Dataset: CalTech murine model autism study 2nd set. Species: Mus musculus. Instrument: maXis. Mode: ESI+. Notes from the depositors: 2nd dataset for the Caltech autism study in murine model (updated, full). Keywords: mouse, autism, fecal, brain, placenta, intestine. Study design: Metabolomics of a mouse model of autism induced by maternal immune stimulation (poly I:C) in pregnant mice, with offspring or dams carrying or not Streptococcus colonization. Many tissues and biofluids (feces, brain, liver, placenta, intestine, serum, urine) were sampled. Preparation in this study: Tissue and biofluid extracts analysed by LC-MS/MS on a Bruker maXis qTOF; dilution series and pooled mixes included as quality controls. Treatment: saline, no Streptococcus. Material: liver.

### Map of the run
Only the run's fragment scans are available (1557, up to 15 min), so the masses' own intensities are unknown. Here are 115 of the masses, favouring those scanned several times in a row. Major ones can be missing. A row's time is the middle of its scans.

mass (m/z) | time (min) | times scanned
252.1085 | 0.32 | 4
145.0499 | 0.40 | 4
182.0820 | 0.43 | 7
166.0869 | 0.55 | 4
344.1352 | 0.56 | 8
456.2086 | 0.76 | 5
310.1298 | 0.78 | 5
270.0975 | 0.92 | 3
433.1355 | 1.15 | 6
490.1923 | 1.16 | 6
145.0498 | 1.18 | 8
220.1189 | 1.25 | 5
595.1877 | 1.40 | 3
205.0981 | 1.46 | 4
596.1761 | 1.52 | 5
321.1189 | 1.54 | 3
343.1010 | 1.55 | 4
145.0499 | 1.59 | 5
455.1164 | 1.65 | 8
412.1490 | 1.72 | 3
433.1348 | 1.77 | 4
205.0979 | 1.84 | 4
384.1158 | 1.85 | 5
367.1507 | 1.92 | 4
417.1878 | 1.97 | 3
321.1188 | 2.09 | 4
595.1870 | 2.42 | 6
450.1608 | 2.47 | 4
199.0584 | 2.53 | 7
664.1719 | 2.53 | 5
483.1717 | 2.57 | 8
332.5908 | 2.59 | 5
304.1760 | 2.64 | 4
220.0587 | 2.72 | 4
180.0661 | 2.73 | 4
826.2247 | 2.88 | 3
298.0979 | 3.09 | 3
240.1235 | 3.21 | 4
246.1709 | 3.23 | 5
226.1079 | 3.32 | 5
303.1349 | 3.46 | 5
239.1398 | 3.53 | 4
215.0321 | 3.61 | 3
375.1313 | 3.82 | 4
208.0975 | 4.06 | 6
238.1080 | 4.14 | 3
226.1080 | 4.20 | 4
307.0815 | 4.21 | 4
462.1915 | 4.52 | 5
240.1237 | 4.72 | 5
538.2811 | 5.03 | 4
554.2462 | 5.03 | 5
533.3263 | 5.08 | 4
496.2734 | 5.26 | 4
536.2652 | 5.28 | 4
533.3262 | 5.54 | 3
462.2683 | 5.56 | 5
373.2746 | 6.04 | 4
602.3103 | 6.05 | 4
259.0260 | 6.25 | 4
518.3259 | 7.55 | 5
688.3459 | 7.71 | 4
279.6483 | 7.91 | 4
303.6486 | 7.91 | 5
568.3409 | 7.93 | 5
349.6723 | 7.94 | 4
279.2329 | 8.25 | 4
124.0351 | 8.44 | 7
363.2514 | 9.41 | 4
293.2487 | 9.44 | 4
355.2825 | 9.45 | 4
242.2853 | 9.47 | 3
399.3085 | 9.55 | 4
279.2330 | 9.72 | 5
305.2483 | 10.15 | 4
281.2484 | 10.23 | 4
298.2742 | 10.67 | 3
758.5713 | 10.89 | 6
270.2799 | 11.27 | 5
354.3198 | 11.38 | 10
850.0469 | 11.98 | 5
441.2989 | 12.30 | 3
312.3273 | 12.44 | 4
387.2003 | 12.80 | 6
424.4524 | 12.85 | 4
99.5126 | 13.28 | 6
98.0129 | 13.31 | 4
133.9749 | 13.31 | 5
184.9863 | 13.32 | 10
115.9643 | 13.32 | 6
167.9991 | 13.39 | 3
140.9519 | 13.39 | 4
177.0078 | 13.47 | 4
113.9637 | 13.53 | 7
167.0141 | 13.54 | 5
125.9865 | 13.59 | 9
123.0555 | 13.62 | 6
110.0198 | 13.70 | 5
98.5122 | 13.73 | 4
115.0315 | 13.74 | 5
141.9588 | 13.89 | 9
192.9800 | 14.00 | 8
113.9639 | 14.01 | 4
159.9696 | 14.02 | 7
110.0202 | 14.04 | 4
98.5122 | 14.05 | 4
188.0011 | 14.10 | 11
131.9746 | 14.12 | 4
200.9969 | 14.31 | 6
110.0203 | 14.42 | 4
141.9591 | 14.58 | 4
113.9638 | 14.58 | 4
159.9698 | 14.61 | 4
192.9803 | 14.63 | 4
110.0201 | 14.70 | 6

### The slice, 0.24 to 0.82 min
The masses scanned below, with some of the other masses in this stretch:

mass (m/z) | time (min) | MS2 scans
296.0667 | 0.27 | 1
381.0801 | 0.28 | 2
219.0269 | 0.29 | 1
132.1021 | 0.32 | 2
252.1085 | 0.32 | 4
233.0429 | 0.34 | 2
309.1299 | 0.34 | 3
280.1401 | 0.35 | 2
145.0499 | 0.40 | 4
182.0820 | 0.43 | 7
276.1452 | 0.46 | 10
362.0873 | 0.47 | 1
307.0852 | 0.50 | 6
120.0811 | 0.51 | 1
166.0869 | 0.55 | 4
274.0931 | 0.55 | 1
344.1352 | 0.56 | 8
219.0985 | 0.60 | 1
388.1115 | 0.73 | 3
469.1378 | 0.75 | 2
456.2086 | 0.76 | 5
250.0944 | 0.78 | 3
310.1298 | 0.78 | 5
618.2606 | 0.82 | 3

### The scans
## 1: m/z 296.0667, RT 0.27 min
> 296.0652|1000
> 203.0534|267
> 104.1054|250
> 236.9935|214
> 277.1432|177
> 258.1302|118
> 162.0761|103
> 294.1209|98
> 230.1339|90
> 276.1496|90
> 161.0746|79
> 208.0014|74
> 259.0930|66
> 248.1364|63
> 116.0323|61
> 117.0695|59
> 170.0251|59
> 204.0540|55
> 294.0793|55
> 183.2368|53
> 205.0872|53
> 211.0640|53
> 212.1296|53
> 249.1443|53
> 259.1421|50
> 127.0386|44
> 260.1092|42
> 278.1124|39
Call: The ion is C8H20KNO6P+. This scan alone may not settle the call.

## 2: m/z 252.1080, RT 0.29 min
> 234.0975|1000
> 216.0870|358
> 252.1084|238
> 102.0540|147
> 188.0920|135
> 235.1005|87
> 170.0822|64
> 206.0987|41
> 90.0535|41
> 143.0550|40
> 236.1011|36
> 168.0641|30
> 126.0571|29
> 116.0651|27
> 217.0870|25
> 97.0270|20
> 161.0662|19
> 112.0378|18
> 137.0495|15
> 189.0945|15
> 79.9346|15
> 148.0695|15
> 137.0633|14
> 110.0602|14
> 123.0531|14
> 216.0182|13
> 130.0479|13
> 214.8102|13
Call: Likely formula C9H17NO7 ([M+H]+, ion C9H18NO7+). Likely class: Carboxylic acids and derivatives.
Annotated peaks: 252.1084 C9H18NO7+ precursor; 234.0975 C9H16NO6+ loss of H2O; 216.0870 C9H14NO5+ loss of 2 H2O; 188.0920 C8H14NO4+ loss of CH2O2 + H2O; 170.0822 C8H12NO3+; 102.0540 C4H8NO2+
Possible structures for C9H17NO7 [M+H]+ (probability): N-(1-Deoxy-1-fructosyl)alanine, CC(NCC1(O)OC(CO)C(O)C1O)C(=O)O, p=0.21; N-(1-deoxy-fructopyranos-1-yl)-alanine betaine, CC(NCC1(O)OCC(O)C(O)C1O)C(=O)O, p=0.16; CC(NC(C=O)C(O)C(O)C(O)CO)C(=O)O, p=0.14; CC(NCC(=O)C(O)C(O)C(O)CO)C(=O)O, p=0.04; something else, p=0.45

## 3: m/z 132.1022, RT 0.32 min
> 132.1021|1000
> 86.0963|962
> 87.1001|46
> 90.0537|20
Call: Likely formula C6H13NO2 ([M+H]+, ion C6H14NO2+). Likely class: Carboxylic acids and derivatives.
Annotated peaks: 132.1021 C6H14NO2+ precursor; 86.0963 C5H12N+ loss of CH2O2
Possible structures for C6H13NO2 [M+H]+ (probability): 2-(propylamino)propanoic acid, CCCNC(C)C(=O)O, p=0.10; Leucine, CC(C)CC(N)C(=O)O, p=0.09; something else, p=0.81

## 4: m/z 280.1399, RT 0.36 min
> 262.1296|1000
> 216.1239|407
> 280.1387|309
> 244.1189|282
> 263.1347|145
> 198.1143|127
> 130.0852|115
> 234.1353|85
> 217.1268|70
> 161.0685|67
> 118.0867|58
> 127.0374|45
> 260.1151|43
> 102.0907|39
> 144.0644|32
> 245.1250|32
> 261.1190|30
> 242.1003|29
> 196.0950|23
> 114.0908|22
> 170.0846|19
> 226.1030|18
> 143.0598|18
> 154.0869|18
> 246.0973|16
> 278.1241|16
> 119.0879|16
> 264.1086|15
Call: Likely formula C11H21NO7 ([M+H]+, ion C11H22NO7+).
Annotated peaks: 280.1387 C11H22NO7+ precursor; 262.1296 C11H20NO6+ loss of H2O; 244.1189 C11H18NO5+ loss of 2 H2O; 234.1353 C10H20NO5+ loss of CH2O2; 216.1239 C10H18NO4+ loss of CH2O2 + H2O; 198.1143 C10H16NO3+; 118.0867 C5H12NO2+
Possible structures for C11H21NO7 [M+H]+ (probability): N-(1-Deoxy-1-fructosyl)valine, CC(C)C(NCC1(O)OC(CO)C(O)C1O)C(=O)O, p=0.15; CC(C)C(NCC(=O)C(O)C(O)C(O)CO)C(=O)O, p=0.08; N-(1-deoxy-fructopyranos-1-yl)-valine betaine, CC(C)C(NCC1(O)OCC(O)C(O)C1O)C(=O)O, p=0.07; something else, p=0.70

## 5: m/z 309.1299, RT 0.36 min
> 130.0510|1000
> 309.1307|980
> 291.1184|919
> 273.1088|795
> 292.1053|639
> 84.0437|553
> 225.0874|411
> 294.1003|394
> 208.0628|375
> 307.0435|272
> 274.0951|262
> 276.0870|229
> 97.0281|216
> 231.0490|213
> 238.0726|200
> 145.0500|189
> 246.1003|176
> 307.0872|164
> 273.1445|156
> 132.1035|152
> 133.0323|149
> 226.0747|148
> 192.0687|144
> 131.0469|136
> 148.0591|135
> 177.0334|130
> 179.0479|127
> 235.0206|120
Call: [M+H]+ of C11H20N2O8; a weak lead is NC(=O)CCC(NCC(=O)C(O)C(O)C(O)CO)C(=O)O or something close to it. Likely class: Carboxylic acids and derivatives.
Annotated peaks: 309.1307 C11H21N2O8+ precursor; 292.1053 C11H18NO8+ loss of NH3; 291.1184 C11H19N2O7+ loss of H2O; 273.1088 C11H17N2O6+ loss of 2 H2O; 238.0726 C11H12NO5+; 231.0490 C9H11O7+; 225.0874 C10H13N2O4+; 145.0500 C6H9O4+; 130.0510 C5H8NO3+; 97.0281 C5H5O2+; 84.0437 C4H6NO+
Possible structures for C11H20N2O8 [M+H]+ (probability): NC(=O)CCC(NCC(=O)C(O)C(O)C(O)CO)C(=O)O, p=0.38; something else, p=0.62

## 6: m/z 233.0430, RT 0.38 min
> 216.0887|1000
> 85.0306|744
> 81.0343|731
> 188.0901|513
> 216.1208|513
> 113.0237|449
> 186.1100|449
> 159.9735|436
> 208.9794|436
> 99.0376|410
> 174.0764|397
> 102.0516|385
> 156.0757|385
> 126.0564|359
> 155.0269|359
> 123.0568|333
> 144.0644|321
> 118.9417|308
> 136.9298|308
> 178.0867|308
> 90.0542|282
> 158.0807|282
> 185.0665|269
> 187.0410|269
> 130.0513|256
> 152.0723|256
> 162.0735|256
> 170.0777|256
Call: By mass alone: 113.0237 C5H5O3+, 90.0542 C3H8NO2+, 81.0343 C5H5O+. Formula: undetermined. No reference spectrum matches.

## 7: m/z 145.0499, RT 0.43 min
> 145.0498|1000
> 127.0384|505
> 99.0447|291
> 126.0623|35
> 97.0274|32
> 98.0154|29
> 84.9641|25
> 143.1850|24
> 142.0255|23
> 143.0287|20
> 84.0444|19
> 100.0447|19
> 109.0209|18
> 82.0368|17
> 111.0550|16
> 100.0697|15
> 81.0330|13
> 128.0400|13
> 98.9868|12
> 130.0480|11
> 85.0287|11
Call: The ion is C6H9O4+. This scan alone may not settle the call.
Annotated peaks: 145.0498 C6H9O4+ precursor; 127.0384 C6H7O3+ loss of H2O; 99.0447 C5H7O2+ loss of CH2O2; 97.0274 C5H5O2+ loss of CH4O2

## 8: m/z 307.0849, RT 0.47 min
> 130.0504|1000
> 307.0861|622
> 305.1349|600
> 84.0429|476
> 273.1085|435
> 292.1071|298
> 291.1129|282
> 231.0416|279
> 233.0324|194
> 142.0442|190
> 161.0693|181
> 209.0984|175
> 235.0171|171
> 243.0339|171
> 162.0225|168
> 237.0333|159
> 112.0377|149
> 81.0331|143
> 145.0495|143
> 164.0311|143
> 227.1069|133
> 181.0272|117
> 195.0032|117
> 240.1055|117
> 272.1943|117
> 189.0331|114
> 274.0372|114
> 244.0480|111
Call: Formula: undetermined. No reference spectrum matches.

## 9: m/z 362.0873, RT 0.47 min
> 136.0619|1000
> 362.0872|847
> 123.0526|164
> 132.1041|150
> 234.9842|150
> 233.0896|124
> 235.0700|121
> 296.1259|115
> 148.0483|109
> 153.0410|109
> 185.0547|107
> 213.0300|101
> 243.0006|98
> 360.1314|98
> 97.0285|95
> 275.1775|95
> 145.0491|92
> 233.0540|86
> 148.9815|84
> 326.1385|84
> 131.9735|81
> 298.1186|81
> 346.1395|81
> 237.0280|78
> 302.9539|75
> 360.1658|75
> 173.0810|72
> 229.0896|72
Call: Likely formula C11H16N5O7P ([M+H]+, ion C11H17N5O7P+). This scan alone may not settle the call.
Annotated peaks: 362.0872 C11H17N5O7P+ precursor; 237.0280 C6H10N2O6P+; 153.0410 C5H5N4O2+; 145.0491 C6H9O4+; 97.0285 C5H5O2+
Possible structures for C11H16N5O7P [M+H]+ (probability): COP(=O)(O)OCC1OC(n2cnc3c(N)ncnc32)C(O)C1O, p=0.13; something else, p=0.87

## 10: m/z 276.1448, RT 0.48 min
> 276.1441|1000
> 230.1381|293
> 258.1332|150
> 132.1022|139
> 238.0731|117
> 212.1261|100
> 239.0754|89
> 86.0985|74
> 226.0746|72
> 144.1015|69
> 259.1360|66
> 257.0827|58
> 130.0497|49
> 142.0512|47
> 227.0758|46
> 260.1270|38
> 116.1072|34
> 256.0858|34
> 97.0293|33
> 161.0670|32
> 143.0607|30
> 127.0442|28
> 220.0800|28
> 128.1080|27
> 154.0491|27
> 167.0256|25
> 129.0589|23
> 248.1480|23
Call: Likely formula C12H21NO6 ([M+H]+, ion C12H22NO6+). Likely class: Carboxylic acids and derivatives.
Annotated peaks: 276.1441 C12H22NO6+ precursor; 258.1332 C12H20NO5+ loss of H2O; 248.1480 C11H22NO5+ loss of CO; 230.1381 C11H20NO4+ loss of CH2O2; 144.1015 C7H14NO2+; 142.0512 C6H8NO3+; 132.1022 C6H14NO2+; 130.0497 C5H8NO3+; 128.1080 C7H14NO+; 116.1072 C6H14NO+; 97.0293 C5H5O2+

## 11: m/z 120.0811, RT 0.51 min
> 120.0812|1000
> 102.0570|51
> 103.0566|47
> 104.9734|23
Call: Best ion formula, uncertain: C8H10N+. Possibly formed in the source.

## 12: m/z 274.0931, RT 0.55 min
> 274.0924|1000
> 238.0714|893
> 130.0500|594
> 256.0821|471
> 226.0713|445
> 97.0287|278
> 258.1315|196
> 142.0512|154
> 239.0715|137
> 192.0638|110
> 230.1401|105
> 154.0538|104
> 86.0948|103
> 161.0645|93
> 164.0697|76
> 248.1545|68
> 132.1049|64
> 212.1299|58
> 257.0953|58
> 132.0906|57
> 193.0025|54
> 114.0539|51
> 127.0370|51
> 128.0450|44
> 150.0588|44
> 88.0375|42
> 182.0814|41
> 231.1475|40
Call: Best ion formula, uncertain: C11H16NO7+.
Annotated peaks: 274.0924 C11H16NO7+ precursor; 256.0821 C11H14NO6+ loss of H2O; 238.0714 C11H12NO5+ loss of 2 H2O; 226.0713 C10H12NO5+ loss of CH4O2; 182.0814 C9H12NO3+ loss of C2H4O4; 164.0697 C9H10NO2+; 142.0512 C6H8NO3+; 130.0500 C5H8NO3+; 114.0539 C5H8NO2+; 97.0287 C5H5O2+

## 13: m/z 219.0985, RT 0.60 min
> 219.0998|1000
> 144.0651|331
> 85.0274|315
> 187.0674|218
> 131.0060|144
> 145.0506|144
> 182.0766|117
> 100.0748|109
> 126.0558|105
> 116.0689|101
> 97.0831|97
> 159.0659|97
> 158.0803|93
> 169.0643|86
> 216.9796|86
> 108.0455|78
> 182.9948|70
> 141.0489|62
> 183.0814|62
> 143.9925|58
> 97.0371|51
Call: By mass alone: 126.0558 C6H8NO2+. Formula: undetermined. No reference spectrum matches.

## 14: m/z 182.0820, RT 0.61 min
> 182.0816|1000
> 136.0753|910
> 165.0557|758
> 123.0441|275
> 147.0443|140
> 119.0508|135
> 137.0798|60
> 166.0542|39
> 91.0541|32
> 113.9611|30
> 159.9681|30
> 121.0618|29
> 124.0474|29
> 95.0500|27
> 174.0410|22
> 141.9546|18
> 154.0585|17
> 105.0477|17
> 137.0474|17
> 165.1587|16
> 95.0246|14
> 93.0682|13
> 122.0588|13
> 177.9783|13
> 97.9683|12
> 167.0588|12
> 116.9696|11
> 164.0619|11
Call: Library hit: Tyrosine; C9H11NO3; [M+H]+; NC(Cc1ccc(O)cc1)C(=O)O.
Annotated peaks: 182.0816 C9H12NO3+ precursor; 165.0557 C9H9O3+ loss of NH3; 147.0443 C9H7O2+ loss of H2O + NH3; 136.0753 C8H10NO+ loss of CH2O2; 123.0441 C7H7O2+ loss of C2H5NO; 95.0500 C6H7O+ loss of C3H5NO2; 91.0541 C7H7+ loss of C2H5NO3

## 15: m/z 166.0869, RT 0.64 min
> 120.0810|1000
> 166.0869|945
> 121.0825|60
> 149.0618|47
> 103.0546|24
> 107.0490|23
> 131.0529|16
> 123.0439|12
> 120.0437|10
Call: [M+H]+, C9H11NO2, C(=O)(O)C(N)Cc1ccccc1, Phenylalanine [level 2].
Annotated peaks: 166.0869 C9H12NO2+ precursor; 120.0810 C8H10N+ loss of CH2O2; 107.0490 C7H7O+ loss of C2H5NO; 103.0546 C8H7+ loss of CH5NO2

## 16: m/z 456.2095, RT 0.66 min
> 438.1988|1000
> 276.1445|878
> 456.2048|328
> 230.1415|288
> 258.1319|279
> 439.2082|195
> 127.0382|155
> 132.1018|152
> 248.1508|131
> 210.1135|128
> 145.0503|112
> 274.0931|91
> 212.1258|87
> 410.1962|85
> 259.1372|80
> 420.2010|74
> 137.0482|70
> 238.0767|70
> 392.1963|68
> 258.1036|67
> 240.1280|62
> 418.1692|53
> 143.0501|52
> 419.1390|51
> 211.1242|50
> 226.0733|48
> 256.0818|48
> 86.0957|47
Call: Likely formula C18H33NO12 ([M+H]+, ion C18H34NO12+).
Annotated peaks: 456.2048 C18H34NO12+ precursor; 438.1988 C18H32NO11+ loss of H2O; 276.1445 C12H22NO6+; 248.1508 C11H22NO5+; 210.1135 C11H16NO3+; 145.0503 C6H9O4+; 143.0501 C10H7O+; 132.1018 C6H14NO2+; 127.0382 C6H7O3+; 86.0957 C5H12N+

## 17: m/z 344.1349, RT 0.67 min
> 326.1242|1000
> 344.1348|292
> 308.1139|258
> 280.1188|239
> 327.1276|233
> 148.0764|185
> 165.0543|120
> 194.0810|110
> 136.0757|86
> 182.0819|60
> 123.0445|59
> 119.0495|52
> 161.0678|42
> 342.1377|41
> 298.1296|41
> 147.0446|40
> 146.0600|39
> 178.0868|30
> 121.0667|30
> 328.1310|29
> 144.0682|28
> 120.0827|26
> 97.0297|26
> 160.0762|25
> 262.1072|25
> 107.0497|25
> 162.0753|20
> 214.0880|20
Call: Likely formula C15H21NO8 ([M+H]+, ion C15H22NO8+).
Annotated peaks: 344.1348 C15H22NO8+ precursor; 326.1242 C15H20NO7+ loss of H2O; 308.1139 C15H18NO6+ loss of 2 H2O; 298.1296 C14H20NO6+ loss of CH2O2; 280.1188 C14H18NO5+ loss of CH2O2 + H2O; 194.0810 C10H12NO3+; 182.0819 C9H12NO3+; 165.0543 C9H9O3+; 148.0764 C9H10NO+; 147.0446 C9H7O2+; 136.0757 C8H10NO+; 123.0445 C7H7O2+; 119.0495 C8H7O+
Possible structures for C15H21NO8 [M+H]+ (probability): N-(1-deoxy-fructopyranos-1-yl)-tyrosine betaine, O=C(O)C(Cc1ccc(O)cc1)NCC1(O)OCC(O)C(O)C1O, p=0.18; N-Fructosyl tyrosine, O=C(O)C(Cc1ccc(O)cc1)NCC1(O)OC(CO)C(O)C1O, p=0.17; O=C(O)C(Cc1ccc(O)cc1)NCC(=O)C(O)C(O)C(O)CO, p=0.03; something else, p=0.62

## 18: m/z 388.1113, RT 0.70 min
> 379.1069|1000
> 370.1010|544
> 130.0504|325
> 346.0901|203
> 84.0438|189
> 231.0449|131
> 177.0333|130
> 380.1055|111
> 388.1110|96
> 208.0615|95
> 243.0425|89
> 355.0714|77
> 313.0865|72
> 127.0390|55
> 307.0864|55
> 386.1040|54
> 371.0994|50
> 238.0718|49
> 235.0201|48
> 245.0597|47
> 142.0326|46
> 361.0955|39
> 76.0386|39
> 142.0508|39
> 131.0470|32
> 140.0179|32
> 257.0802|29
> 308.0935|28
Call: Precursor loses H2O to 370.1010. By mass alone: 130.0504 C5H8NO3+. Formula: undetermined. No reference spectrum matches.

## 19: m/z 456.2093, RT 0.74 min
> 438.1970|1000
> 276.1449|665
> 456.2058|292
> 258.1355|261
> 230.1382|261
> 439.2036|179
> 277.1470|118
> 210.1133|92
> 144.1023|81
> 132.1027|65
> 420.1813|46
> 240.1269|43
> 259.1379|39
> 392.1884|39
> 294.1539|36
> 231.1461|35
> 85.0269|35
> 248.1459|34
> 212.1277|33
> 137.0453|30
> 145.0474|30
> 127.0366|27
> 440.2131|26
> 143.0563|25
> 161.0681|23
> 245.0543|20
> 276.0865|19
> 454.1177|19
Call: Likely formula C18H33NO12 ([M+H]+, ion C18H34NO12+).
Annotated peaks: 456.2058 C18H34NO12+ precursor; 438.1970 C18H32NO11+ loss of H2O; 276.1449 C12H22NO6+; 258.1355 C12H20NO5+; 230.1382 C11H20NO4+; 210.1133 C11H16NO3+; 144.1023 C7H14NO2+; 132.1027 C6H14NO2+

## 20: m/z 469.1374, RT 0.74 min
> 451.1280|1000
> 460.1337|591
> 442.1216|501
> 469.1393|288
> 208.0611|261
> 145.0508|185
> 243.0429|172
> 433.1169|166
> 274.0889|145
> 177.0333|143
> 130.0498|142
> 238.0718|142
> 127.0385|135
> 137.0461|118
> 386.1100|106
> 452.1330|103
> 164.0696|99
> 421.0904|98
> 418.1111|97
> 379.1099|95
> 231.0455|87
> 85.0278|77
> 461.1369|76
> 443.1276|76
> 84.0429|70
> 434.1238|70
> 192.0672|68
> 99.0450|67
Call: Precursor loses H2O to 451.1280, 2 H2O to 433.1169. By mass alone: 130.0498 C5H8NO3+, 99.0450 C5H7O2+. Formula: undetermined. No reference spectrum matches.

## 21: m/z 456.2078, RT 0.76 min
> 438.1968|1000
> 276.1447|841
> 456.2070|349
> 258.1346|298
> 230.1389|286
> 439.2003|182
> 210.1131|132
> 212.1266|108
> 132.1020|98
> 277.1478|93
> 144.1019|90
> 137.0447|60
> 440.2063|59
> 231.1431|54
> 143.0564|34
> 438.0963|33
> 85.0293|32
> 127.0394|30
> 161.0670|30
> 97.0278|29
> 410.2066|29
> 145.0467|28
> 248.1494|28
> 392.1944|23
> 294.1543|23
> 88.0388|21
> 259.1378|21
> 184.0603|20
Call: Likely formula C18H33NO12 ([M+H]+, ion C18H34NO12+).
Annotated peaks: 456.2070 C18H34NO12+ precursor; 438.1968 C18H32NO11+ loss of H2O; 276.1447 C12H22NO6+; 258.1346 C12H20NO5+; 230.1389 C11H20NO4+; 210.1131 C11H16NO3+; 144.1019 C7H14NO2+; 137.0447 C4H9O5+; 132.1020 C6H14NO2+

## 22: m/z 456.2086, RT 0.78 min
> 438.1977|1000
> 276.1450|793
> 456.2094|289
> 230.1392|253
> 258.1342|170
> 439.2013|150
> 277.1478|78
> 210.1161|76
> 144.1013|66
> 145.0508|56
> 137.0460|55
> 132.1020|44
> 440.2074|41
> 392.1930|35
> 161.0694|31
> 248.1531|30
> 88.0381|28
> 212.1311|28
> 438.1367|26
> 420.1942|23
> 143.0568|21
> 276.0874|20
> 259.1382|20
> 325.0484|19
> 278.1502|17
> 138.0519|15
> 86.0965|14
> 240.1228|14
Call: Likely formula C18H33NO12 ([M+H]+, ion C18H34NO12+).
Annotated peaks: 456.2094 C18H34NO12+ precursor; 438.1977 C18H32NO11+ loss of H2O; 276.1450 C12H22NO6+; 258.1342 C12H20NO5+; 230.1392 C11H20NO4+; 145.0508 C6H9O4+; 144.1013 C7H14NO2+; 132.1020 C6H14NO2+

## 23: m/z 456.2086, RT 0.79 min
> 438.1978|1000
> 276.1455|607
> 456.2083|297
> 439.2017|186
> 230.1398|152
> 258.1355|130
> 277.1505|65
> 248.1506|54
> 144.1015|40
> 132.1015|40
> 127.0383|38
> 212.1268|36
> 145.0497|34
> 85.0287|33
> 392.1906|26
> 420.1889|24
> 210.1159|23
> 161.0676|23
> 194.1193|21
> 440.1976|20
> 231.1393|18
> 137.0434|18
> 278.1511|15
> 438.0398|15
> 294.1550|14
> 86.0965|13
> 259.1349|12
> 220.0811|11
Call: Likely formula C18H33NO12 ([M+H]+, ion C18H34NO12+).
Annotated peaks: 456.2083 C18H34NO12+ precursor; 438.1978 C18H32NO11+ loss of H2O; 276.1455 C12H22NO6+; 258.1355 C12H20NO5+; 248.1506 C11H22NO5+; 230.1398 C11H20NO4+; 144.1015 C7H14NO2+; 132.1015 C6H14NO2+

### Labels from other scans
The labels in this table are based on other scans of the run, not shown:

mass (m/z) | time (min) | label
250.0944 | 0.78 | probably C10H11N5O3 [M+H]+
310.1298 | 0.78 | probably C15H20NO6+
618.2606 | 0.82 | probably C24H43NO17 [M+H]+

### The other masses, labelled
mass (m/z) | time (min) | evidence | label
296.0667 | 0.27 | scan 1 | probably C8H20KNO6P+
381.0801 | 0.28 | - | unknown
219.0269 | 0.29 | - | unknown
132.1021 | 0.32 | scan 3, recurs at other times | probably C6H13NO2 [M+H]+ (perhaps background, or a peak's tail)
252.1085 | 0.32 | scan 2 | probably C9H17NO7 [M+H]+
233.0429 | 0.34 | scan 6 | unknown
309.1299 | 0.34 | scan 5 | tentatively NC(=O)CCC(NCC(=O)C(O)C(O)C(O)CO)C(=O)O or an isomer, C11H20N2O8 [M+H]+
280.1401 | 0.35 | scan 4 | probably C11H21NO7 [M+H]+
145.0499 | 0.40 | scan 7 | probably C6H9O4+
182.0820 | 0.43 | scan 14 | putatively Tyrosine, C9H11NO3 [M+H]+
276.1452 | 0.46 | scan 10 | probably C12H21NO6 [M+H]+
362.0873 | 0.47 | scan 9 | probably C11H16N5O7P [M+H]+
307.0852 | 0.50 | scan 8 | unknown
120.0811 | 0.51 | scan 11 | tentatively C8H10N+
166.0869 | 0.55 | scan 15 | putatively Phenylalanine, C9H11NO2 [M+H]+
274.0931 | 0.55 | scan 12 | tentatively C11H16NO7+
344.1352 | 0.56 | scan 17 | probably C15H21NO8 [M+H]+
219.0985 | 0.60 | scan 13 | unknown
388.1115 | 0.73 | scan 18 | unknown
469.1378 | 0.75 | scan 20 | unknown
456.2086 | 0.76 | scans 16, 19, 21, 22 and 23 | probably C18H33NO12 [M+H]+